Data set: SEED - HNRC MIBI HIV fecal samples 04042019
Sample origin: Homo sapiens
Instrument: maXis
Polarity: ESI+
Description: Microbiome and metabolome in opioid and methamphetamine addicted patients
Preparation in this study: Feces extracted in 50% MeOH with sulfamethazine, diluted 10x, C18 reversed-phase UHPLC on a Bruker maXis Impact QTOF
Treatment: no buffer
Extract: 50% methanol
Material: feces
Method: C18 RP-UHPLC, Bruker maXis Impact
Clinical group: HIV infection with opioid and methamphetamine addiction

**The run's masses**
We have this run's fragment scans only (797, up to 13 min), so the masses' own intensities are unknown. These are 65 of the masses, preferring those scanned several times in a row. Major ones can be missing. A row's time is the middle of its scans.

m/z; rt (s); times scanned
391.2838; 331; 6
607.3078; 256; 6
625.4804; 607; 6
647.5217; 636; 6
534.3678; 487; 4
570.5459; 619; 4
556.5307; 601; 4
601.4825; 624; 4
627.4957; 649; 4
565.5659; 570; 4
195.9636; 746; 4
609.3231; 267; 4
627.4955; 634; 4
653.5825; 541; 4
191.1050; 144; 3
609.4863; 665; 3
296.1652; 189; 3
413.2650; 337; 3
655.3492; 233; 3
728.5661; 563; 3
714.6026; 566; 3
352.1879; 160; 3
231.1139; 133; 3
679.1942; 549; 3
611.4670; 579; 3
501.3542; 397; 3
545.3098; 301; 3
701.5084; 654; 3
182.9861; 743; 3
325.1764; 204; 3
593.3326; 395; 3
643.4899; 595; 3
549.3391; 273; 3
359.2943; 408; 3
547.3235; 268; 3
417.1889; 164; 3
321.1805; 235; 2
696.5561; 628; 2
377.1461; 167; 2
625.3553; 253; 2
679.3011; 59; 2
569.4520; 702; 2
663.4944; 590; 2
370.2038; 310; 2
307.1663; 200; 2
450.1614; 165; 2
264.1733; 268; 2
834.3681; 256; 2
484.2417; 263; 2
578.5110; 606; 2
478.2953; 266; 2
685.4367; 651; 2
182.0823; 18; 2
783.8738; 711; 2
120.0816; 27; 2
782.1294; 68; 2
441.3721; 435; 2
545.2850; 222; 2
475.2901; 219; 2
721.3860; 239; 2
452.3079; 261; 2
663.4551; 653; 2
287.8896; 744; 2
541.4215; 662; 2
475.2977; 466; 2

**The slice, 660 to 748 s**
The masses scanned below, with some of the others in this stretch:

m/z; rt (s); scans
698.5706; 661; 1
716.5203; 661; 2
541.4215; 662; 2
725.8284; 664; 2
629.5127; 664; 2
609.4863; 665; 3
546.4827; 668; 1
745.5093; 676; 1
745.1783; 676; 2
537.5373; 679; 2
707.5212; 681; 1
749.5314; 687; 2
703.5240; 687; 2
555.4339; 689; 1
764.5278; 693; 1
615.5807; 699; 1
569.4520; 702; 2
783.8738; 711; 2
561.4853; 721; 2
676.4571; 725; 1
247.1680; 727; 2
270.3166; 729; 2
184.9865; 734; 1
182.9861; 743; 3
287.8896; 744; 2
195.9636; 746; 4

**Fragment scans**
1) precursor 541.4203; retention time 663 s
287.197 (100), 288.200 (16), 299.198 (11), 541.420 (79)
Tentative formulas, best first: C30H57N2O6+, score 0.17.

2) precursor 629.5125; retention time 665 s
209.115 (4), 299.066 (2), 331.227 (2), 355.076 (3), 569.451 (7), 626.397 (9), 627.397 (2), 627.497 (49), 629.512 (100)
Tentative formulas, best first: C35H69N2O7+, score 0.08.

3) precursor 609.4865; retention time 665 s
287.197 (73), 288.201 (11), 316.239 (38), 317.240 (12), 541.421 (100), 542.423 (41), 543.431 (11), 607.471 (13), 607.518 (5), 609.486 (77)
Neutral losses: C5H8 to 541.421. Tentative formulas, best first: C32H69N2O6S+, score 0.11.

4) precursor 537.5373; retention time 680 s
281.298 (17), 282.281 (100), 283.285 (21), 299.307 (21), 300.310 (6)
[M+H]+ of C34H68N2O2; a weak lead is N-[2-(hexadecanoylamino)ethyl]hexadecanamide, CCCCCCCCCCCCCCCC(=O)NCCNC(=O)CCCCCCCCCCCCCCC or something close to it. Class: Fatty Acyls.
Fragment ions:
  281.298 C18H37N2+
  282.281 C18H36NO+
  299.307 C18H39N2O+

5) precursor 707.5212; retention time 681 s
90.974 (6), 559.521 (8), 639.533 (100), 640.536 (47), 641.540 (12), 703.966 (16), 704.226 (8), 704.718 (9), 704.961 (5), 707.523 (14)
Tentative formulas, best first: C38H76O9P+, score 0.21.

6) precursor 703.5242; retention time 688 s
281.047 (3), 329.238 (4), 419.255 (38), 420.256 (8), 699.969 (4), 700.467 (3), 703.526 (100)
Ion formula probably C39H72N2NaO7+. A better scan would help confirm this.
Fragment ions:
  419.255 C21H36N2NaO5+
  703.526 C39H72N2NaO7+ precursor

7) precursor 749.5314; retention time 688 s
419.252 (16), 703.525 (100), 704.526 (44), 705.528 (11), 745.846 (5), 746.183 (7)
Neutral losses: CH2O2 to 703.525. Tentative formulas, best first: C42H73N2O9+, score 0.31.

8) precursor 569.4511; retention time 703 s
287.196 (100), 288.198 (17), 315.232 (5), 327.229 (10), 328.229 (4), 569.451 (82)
Tentative formulas, best first: C32H61N2O6+, score 0.30.

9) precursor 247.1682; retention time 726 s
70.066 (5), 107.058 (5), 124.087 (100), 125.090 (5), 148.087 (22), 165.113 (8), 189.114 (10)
Ion formula probably C12H19N6+.
Fragment ions:
  70.066 C4H8N+
  124.087 C6H10N3+
  148.087 C8H10N3+ loss of C4H9N3
  165.113 C8H13N4+ loss of C4H6N2
  189.114 C10H13N4+ loss of C2H6N2

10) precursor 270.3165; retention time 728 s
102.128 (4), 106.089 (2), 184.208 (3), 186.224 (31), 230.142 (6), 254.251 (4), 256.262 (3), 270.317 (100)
Ion formula C18H40N+; adduct and structure open. Class: Organonitrogen compounds.
Fragment ions:
  102.128 C6H16N+
  184.208 C12H26N+ loss of C6H14
  186.224 C12H28N+ loss of C6H12
  270.317 C18H40N+ precursor

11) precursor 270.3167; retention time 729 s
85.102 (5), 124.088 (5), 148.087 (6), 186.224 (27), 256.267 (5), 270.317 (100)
Ion formula C18H40N+; adduct and structure open. Class: Organonitrogen compounds.
Fragment ions:
  85.102 C6H13+
  186.224 C12H28N+ loss of C6H12
  270.317 C18H40N+ precursor

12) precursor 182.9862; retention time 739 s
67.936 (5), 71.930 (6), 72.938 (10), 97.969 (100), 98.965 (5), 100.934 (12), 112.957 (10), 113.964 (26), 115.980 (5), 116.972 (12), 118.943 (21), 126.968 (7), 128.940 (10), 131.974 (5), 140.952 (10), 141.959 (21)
Reads as inorganic or metal-containing ion.

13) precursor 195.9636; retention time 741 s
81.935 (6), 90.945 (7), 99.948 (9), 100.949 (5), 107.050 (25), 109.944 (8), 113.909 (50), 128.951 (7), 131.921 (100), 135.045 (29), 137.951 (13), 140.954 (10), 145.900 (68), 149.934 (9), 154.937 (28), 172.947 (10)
Reads as inorganic or metal-containing ion.

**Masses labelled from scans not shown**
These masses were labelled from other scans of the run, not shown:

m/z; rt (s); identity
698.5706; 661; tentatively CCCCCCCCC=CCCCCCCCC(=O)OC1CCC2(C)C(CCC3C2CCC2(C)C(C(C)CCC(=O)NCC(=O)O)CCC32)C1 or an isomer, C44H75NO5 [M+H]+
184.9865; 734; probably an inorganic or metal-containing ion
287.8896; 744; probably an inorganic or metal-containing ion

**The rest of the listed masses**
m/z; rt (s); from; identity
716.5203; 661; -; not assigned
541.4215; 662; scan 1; not assigned
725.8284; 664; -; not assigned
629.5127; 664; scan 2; not assigned
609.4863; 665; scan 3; not assigned
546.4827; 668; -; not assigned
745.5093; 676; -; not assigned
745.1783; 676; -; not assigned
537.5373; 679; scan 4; tentatively N-[2-(hexadecanoylamino)ethyl]hexadecanamide or an isomer, C34H68N2O2 [M+H]+, usually a lab contaminant
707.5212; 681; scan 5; not assigned
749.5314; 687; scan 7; not assigned
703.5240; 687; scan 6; tentatively C39H72N2NaO7+
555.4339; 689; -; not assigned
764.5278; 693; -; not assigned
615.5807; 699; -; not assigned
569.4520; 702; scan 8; not assigned
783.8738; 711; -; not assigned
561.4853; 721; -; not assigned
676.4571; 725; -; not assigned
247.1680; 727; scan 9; tentatively C12H19N6+
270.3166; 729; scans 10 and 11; C18H40N+
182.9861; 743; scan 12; probably an inorganic or metal-containing ion
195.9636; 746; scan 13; probably an inorganic or metal-containing ion